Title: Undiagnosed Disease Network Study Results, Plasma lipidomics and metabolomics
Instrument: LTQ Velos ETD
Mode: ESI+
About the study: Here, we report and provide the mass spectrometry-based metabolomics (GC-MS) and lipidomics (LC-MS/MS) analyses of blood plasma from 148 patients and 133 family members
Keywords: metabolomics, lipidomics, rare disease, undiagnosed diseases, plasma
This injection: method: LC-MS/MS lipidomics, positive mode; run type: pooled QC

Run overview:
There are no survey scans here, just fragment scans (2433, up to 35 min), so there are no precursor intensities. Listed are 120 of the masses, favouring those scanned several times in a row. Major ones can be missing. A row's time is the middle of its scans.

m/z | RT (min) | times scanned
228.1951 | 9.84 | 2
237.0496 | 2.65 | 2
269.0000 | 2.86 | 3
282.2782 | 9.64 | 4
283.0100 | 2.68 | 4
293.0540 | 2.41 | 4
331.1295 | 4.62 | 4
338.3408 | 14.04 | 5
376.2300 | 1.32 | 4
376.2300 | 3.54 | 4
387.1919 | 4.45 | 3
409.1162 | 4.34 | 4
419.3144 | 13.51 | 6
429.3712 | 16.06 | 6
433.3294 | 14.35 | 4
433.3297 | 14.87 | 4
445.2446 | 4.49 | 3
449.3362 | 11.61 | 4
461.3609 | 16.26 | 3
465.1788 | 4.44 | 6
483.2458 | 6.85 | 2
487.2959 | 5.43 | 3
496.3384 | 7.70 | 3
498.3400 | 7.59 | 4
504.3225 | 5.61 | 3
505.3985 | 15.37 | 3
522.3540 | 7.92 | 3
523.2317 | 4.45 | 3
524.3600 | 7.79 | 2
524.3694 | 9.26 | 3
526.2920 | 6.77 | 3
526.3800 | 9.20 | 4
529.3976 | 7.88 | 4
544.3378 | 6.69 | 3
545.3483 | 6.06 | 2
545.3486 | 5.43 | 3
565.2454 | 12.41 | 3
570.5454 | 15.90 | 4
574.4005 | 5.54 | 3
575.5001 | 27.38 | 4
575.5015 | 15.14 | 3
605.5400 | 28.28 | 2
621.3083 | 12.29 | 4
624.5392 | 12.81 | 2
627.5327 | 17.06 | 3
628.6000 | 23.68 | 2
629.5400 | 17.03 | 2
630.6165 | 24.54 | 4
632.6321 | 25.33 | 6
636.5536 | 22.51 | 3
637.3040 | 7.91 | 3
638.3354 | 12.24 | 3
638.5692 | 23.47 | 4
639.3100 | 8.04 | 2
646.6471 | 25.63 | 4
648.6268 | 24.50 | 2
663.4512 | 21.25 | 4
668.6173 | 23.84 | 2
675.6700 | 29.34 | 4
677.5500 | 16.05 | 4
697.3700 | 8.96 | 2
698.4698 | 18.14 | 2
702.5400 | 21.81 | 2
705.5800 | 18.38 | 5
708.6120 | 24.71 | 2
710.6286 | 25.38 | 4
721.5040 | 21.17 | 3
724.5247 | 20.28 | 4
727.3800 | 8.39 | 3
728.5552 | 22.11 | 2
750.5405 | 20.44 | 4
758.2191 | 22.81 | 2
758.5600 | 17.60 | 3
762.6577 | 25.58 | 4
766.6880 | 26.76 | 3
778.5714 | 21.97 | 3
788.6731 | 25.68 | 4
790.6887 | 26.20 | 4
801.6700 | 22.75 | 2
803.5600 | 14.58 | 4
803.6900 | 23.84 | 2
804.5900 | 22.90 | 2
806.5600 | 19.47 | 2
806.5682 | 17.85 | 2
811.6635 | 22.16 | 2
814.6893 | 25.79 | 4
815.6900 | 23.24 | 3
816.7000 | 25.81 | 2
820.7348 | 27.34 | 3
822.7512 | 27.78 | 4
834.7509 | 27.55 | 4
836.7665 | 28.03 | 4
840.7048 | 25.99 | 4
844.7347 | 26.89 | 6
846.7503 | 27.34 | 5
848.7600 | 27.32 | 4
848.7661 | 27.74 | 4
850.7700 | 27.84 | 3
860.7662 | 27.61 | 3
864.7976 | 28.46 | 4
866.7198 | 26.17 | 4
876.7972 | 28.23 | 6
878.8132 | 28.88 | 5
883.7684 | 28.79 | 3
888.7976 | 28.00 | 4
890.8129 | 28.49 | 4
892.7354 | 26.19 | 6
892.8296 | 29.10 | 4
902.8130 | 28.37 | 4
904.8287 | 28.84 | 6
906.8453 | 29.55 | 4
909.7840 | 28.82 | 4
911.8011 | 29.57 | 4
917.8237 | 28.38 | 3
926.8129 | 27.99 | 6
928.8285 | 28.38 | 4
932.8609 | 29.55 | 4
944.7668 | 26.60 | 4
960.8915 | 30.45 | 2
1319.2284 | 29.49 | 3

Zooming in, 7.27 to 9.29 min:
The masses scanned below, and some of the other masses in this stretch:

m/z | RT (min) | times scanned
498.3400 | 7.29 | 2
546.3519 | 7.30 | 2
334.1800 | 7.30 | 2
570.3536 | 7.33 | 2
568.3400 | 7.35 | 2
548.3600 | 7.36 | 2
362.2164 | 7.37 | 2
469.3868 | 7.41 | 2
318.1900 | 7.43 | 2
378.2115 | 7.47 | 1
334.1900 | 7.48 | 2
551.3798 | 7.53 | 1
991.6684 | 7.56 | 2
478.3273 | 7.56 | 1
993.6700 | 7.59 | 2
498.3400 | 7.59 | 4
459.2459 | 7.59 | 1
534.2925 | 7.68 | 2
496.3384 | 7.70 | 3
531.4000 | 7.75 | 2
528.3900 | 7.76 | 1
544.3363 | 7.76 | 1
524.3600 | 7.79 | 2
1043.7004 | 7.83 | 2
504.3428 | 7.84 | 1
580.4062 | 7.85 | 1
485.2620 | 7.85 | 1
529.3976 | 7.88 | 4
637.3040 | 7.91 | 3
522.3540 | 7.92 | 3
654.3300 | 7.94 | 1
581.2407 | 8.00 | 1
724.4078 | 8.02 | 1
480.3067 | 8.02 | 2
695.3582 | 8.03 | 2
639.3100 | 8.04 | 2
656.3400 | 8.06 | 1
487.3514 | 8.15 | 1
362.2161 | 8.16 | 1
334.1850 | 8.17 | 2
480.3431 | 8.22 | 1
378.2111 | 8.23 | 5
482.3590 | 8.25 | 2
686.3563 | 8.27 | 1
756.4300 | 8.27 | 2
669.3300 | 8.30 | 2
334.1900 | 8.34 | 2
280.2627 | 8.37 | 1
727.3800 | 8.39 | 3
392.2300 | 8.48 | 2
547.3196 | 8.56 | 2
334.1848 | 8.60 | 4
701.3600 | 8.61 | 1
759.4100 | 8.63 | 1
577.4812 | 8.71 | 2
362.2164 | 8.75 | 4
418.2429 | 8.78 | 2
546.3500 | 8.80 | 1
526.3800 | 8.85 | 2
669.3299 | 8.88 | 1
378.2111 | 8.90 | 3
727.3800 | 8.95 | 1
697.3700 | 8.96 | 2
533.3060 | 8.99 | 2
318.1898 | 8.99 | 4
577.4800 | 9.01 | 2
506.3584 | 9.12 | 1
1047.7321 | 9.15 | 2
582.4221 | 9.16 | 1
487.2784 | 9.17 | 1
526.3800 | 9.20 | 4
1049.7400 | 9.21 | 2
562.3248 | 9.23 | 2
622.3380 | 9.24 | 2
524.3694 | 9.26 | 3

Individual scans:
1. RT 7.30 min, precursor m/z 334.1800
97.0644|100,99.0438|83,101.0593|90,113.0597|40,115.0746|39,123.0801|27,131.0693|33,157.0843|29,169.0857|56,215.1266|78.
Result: Formula candidates: C22H24NO2+ 0.19. Low-mass fragments fit 123.0801 C8H11O+, 113.0597 C6H9O2+, 101.0593 C5H9O2+, 99.0438 C5H7O2+, 97.0644 C6H9O+.

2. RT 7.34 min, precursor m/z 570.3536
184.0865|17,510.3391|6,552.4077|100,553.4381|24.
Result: Composition C30H53NO7P+; not identified further. A better scan would help confirm this. Much of the strong signal is not assigned to this ion.

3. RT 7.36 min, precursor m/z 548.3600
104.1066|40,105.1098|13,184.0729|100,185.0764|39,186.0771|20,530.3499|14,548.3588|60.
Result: Tentatively the lipid LPC 20:3 (C28H52NO7P, [M+H]+). What was isolated is the M+2 isotope of that ion.

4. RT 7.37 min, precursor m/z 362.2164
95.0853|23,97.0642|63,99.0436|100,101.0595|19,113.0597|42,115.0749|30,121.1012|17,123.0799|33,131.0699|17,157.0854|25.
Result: Likely formula C17H28O7 ([M+NH4]+, ion C17H32NO7+).
Peak formulas, by exact mass:
- m/z 157.0854 C8H13O3+
- m/z 131.0699 C6H11O3+
- m/z 123.0799 C8H11O+
- m/z 121.1012 C9H13+
- m/z 115.0749 C6H11O2+
- m/z 113.0597 C6H9O2+
- m/z 101.0595 C5H9O2+
- m/z 99.0436 C5H7O2+
- m/z 97.0642 C6H9O+
- m/z 95.0853 C7H11+

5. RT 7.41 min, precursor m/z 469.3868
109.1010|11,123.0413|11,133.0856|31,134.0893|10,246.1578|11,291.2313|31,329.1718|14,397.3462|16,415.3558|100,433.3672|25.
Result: Tentative composition C28H53O5+.
Peak formulas, by exact mass:
- m/z 433.3672 C28H49O3+ (loss of 2 H2O)
- m/z 415.3558 C28H47O2+ (loss of 3 H2O)
- m/z 397.3462 C28H45O+
- m/z 109.1010 C8H13+

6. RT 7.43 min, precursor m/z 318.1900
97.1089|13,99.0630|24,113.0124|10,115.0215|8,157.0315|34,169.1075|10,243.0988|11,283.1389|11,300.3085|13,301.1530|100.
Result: Composition C15H28NO6+; not identified further. A better scan would help confirm this.

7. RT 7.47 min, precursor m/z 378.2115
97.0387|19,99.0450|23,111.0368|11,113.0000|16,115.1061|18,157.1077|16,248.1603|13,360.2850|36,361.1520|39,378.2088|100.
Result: Low-mass fragments fit 157.1077 C6H13N4O+, 97.0387 C4H5N2O+.

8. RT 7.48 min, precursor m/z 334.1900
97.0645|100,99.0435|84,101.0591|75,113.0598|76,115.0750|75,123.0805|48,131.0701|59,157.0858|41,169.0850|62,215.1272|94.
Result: Low-mass fragments fit 157.0858 C8H13O3+, 131.0701 C6H11O3+, 123.0805 C8H11O+, 115.0750 C6H11O2+, 113.0598 C6H9O2+, 99.0435 C5H7O2+, 97.0645 C6H9O+.

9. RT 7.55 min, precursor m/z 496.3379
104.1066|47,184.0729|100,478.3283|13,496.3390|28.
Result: [M+H]+ of LPC 16:0, C24H50NO7P (rule-based lipid annotation). Branching and the place of the chain on the backbone are not determined.
Peak formulas, by exact mass:
- m/z 496.3390 precursor
- m/z 478.3283 C24H49NO6P+ (loss of H2O)
- m/z 184.0729 C5H15NO4P+
- m/z 104.1066 C5H14NO+

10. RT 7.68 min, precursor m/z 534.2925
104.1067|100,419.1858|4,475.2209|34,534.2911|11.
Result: Elutes with scan 9, and together they fit one molecule, C24H50NO7P, as [M+H]+ there and [M+K]+ here. Tentatively the lipid LPC 16:0 (C24H50NO7P, [M+K]+).
Peak formulas, by exact mass:
- m/z 534.2911 precursor
- m/z 475.2209 C21H41KO7P+ (loss of C3H9N)
- m/z 104.1067 C5H14NO+

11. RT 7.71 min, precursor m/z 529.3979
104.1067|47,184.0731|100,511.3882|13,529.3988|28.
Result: Mass differences fit H2O to 511.3882. Low-mass fragments fit 104.1067 C5H14NO+. Commonly read as 104.1067 (choline), though other structures fit.

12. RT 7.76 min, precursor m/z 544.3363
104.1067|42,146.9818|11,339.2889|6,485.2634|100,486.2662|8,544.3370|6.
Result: [M+Na]+ of LPC 18:1, C26H52NO7P; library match, given at the level the spectrum supports. Double-bond position and branching are not determined. (lysophosphatidylcholine).
Peak formulas, by exact mass:
- m/z 544.3370 precursor
- m/z 485.2634 C23H43NaO7P+ (loss of C3H9N)
- m/z 339.2889 C21H39O3+
- m/z 146.9818 C2H5NaO4P+
- m/z 104.1067 C5H14NO+

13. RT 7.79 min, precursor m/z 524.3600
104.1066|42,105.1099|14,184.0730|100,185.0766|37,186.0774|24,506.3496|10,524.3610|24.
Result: Composition C26H53NO7P+; not identified further. Likely class: Glycerophospholipids. What was isolated is the M+2 isotope of that ion.

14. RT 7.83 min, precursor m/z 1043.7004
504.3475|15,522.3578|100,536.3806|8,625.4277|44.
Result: Elutes with scan 12, and the two masses fit one molecule, C26H52NO7P, as [M+Na]+ there and [2M+H]+ here. That would make the ion C52H105N2O14P2+.

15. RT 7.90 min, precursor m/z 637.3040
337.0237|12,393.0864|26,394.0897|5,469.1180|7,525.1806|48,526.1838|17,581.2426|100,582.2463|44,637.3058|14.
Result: Tentative composition C33H51O8P2+.
Structure candidates for C33H50O8P2 [M+H]+, most likely first:
- CC(C)(C)c1ccc(OP2(=O)OCC3(CO2)COP(=O)(Oc2ccc(C(C)(C)C)cc2C(C)(C)C)OC3)c(C(C)(C)C)c1, p=0.47
- not listed, p=0.53
Peak formulas, by exact mass:
- m/z 637.3058 precursor
- m/z 581.2426 C29H43O8P2+ (loss of C4H8)
- m/z 525.1806 C25H35O8P2+ (loss of C8H16)
- m/z 469.1180 C21H27O8P2+ (loss of C12H24)
- m/z 393.0864 C15H23O8P2+

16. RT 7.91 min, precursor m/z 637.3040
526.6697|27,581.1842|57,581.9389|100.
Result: Tentative composition C33H51O8P2+. Another ion of the same compound would help confirm this. Much of the strong signal is not assigned to this ion.

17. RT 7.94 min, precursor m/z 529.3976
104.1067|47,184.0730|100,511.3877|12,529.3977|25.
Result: Formula candidates: C32H53N2O4+ 0.82; C25H58N2O7P+ 0.15. The first would be C32H52N2O4 as [M+H]+. Under C32H53N2O4+: peaks explained: 511.3877 C32H51N2O3+, 104.1067 C5H14NO+. Mass differences fit H2O to 511.3877.

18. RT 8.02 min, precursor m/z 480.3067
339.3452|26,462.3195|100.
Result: Tentative composition C23H47NO7P+. A better scan would help confirm this. Much of the strong signal is not assigned to this ion.

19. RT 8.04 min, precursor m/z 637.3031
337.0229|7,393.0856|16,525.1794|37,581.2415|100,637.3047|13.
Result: Tentative composition C33H51O8P2+. Another ion of the same compound would help confirm this.
Peak formulas, by exact mass:
- m/z 637.3047 precursor
- m/z 581.2415 C29H43O8P2+ (loss of C4H8)
- m/z 525.1794 C25H35O8P2+ (loss of C8H16)
- m/z 393.0856 C15H23O8P2+
- m/z 337.0229 C11H15O8P2+

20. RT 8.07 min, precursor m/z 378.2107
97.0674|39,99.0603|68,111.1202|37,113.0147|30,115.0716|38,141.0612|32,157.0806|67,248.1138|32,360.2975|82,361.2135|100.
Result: Tentative composition C17H32NO8+. A better scan would help confirm this.

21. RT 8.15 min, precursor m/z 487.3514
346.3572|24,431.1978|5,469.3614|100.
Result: Tentative composition C29H47N2O4+. A better scan would help confirm this. Much of the strong signal is not assigned to this ion.

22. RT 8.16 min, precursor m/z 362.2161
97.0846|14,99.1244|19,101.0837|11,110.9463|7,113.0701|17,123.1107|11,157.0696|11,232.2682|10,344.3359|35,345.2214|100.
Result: Composition C17H32NO7+; not identified further. A better scan would help confirm this.

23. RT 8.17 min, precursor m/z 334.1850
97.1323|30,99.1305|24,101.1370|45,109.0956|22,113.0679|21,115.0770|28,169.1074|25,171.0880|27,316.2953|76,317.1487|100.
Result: Low-mass fragments fit 169.1074 C7H13N4O+.

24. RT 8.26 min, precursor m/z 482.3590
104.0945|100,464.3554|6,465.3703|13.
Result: Composition C24H53NO6P+; not identified further. A better scan would help confirm this. Much of the strong signal is not assigned to this ion.

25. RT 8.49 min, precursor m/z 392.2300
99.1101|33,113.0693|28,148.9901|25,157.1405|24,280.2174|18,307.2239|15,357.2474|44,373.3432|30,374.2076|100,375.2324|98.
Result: No confident match or formula.

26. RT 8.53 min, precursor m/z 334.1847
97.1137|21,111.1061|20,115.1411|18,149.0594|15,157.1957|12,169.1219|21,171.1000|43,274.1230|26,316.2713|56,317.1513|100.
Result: Composition C15H28NO7+; not identified further. A better scan would help confirm this.

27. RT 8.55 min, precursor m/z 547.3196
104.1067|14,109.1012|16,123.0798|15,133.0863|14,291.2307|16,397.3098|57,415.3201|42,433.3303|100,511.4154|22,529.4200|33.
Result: Low-mass fragments fit 109.1012 C8H13+, 104.1067 C5H14NO+.

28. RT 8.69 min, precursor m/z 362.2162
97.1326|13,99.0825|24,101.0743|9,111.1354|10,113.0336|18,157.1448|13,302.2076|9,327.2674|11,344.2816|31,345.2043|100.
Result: Composition C17H32NO7+; not identified further. A better scan would help confirm this.

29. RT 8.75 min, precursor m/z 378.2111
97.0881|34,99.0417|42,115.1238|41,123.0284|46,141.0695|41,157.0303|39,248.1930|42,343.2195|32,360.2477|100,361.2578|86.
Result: Low-mass fragments fit 141.0695 C11H9+.

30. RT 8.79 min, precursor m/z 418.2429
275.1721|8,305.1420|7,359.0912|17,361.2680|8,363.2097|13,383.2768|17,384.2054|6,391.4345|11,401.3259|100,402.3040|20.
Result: Tentative composition C20H36NO8+. A better scan would help confirm this. Much of the strong signal is not assigned to this ion.

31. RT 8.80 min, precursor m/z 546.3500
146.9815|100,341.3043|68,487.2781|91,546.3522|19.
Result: Likely the lipid LPC 18:0 (C26H54NO7P, [M+Na]+).
Peak formulas, by exact mass:
- m/z 546.3522 precursor
- m/z 487.2781 C23H45NaO7P+ (loss of C3H9N)
- m/z 341.3043 C21H41O3+
- m/z 146.9815 C2H5NaO4P+

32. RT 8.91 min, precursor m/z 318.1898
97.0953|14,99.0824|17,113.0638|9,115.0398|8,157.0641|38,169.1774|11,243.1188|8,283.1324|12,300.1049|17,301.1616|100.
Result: Composition C15H28NO6+; not identified further. A better scan would help confirm this.

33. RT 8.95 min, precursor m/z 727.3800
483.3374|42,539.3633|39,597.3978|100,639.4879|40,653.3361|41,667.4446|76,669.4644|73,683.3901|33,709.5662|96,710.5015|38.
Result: Mass differences fit CO2 to 683.3901.

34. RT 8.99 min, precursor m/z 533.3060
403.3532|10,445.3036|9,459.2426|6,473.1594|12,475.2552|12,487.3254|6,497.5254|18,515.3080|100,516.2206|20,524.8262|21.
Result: Tentative composition C30H45O8+. A better scan would help confirm this.

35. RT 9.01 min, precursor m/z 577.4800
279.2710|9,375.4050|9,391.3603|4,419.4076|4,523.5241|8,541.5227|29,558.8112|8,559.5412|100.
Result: Composition C36H65O5+; not identified further. A better scan would help confirm this. Much of the strong signal is not assigned to this ion.

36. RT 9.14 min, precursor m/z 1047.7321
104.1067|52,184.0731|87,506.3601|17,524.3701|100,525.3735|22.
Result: Composition C52H109N2O14P2+; not identified further. Likely class: Glycerophospholipids.
Peak formulas, by exact mass:
- m/z 184.0731 C5H15NO4P+
- m/z 104.1067 C5H14NO+

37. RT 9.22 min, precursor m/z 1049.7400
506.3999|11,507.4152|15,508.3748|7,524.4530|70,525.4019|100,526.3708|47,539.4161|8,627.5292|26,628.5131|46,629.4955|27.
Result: Tentative composition C52H109N2O14P2+. What was isolated is the M+2 isotope of that ion.

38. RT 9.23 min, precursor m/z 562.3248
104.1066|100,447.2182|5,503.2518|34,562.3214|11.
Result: Tentatively the lipid LPC 18:0 (C26H54NO7P, [M+K]+).
Peak formulas, by exact mass:
- m/z 562.3214 precursor
- m/z 503.2518 C23H45KO7P+ (loss of C3H9N)
- m/z 104.1066 C5H14NO+

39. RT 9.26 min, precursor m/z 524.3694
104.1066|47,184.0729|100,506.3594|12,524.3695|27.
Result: Comes out with scan 38, and the two masses fit one molecule, C26H54NO7P, as [M+K]+ there and [M+H]+ here. LPC 18:0, C26H54NO7P, [M+H]+; lysophosphatidylcholine by its class-specific fragments. Branching and the place of the chain on the backbone are not determined.
Peak formulas, by exact mass:
- m/z 524.3695 precursor
- m/z 506.3594 C26H53NO6P+ (loss of H2O)
- m/z 184.0729 C5H15NO4P+
- m/z 104.1066 C5H14NO+

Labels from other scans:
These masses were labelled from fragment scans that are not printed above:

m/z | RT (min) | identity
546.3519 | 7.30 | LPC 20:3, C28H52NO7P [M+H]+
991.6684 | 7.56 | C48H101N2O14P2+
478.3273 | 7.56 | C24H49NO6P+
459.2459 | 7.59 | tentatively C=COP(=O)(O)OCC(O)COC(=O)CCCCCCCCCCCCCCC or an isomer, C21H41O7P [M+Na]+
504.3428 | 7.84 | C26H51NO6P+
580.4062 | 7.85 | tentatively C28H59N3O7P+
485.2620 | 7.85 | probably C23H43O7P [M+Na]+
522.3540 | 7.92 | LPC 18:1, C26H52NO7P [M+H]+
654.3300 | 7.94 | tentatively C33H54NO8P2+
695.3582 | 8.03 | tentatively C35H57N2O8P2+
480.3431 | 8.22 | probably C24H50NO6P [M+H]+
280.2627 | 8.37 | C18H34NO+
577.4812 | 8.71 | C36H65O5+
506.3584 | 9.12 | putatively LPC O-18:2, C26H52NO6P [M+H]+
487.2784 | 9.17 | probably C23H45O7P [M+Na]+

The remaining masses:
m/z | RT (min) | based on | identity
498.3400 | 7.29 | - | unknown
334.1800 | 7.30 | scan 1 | unknown
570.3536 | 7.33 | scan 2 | probably C30H53NO7P+ (the spectrum may be mixed)
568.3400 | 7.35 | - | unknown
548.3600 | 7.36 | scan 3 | perhaps an isotope peak of C28H53NO7P+
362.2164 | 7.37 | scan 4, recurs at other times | probably C17H28O7 [M+NH4]+ (perhaps background, or a peak's tail)
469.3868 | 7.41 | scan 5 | tentatively C28H53O5+
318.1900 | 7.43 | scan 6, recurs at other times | probably C15H28NO6+ (perhaps background, or a peak's tail)
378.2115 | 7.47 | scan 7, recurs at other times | unknown (perhaps background, or a peak's tail)
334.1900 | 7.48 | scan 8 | unknown
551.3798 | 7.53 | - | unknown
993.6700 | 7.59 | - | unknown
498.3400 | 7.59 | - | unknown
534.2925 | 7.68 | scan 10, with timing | probably [M+K]+ of the molecule that gives 496.3384 (LPC 16:0)
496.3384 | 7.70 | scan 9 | LPC 16:0, C24H50NO7P [M+H]+
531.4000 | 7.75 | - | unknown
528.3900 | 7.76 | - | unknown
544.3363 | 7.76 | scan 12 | putatively LPC 18:1, C26H52NO7P [M+Na]+
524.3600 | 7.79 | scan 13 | perhaps an isotope peak of C26H53NO7P+
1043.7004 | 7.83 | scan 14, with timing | probably [2M+H]+ of the molecule that gives 544.3363 (putatively LPC 18:1)
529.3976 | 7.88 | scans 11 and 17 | unknown
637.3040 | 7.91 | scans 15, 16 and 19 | tentatively C33H51O8P2+
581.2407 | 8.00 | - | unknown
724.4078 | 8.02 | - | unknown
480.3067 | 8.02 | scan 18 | tentatively C23H47NO7P+ (the spectrum may be mixed)
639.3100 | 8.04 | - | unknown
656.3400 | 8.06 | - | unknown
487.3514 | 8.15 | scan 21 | tentatively C29H47N2O4+ (the spectrum may be mixed)
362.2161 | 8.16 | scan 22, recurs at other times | probably C17H32NO7+ (perhaps background, or a peak's tail)
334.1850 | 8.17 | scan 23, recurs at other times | unknown (perhaps background, or a peak's tail)
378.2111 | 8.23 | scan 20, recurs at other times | tentatively C17H32NO8+ (perhaps background, or a peak's tail)
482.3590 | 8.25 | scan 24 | probably C24H53NO6P+ (the spectrum may be mixed)
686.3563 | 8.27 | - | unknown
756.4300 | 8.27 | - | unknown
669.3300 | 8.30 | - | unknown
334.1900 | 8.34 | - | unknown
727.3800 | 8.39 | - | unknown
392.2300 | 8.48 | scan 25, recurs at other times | unknown (perhaps background, or a peak's tail)
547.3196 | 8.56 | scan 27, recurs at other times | unknown (perhaps background, or a peak's tail)
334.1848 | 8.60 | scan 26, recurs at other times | probably C15H28NO7+ (perhaps background, or a peak's tail)
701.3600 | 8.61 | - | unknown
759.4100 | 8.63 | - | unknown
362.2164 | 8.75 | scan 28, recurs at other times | probably C17H32NO7+ (perhaps background, or a peak's tail)
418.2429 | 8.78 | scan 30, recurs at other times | tentatively C20H36NO8+ (the spectrum may be mixed) (perhaps background, or a peak's tail)
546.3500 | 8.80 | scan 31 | likely LPC 18:0, C26H54NO7P [M+Na]+
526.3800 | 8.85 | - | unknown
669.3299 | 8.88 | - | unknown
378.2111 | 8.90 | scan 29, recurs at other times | unknown (perhaps background, or a peak's tail)
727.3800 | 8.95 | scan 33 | unknown
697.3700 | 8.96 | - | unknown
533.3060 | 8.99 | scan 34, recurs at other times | tentatively C30H45O8+ (perhaps background, or a peak's tail)
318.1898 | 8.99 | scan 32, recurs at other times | probably C15H28NO6+ (perhaps background, or a peak's tail)
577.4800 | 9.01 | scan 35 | probably C36H65O5+ (the spectrum may be mixed)
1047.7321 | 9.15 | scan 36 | C52H109N2O14P2+
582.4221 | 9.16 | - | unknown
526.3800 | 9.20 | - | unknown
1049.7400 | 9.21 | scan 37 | perhaps an isotope peak of C52H109N2O14P2+
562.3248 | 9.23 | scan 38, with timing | probably [M+K]+ of the molecule that gives 524.3694 (LPC 18:0)
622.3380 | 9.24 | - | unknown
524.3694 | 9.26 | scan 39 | LPC 18:0, C26H54NO7P [M+H]+

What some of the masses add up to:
- At 7.70 min, 2 masses probably come from one molecule, LPC 16:0 (C24H50NO7P): 496.3384 [M+H]+ and 534.2925 [M+K]+.
- At 7.76 min, 2 masses probably come from one molecule, putatively LPC 18:1 (C26H52NO7P): 544.3363 [M+Na]+ and 1043.7004 [2M+H]+.
- At 9.26 min, 2 masses probably come from one molecule, LPC 18:0 (C26H54NO7P): 524.3694 [M+H]+ and 562.3248 [M+K]+.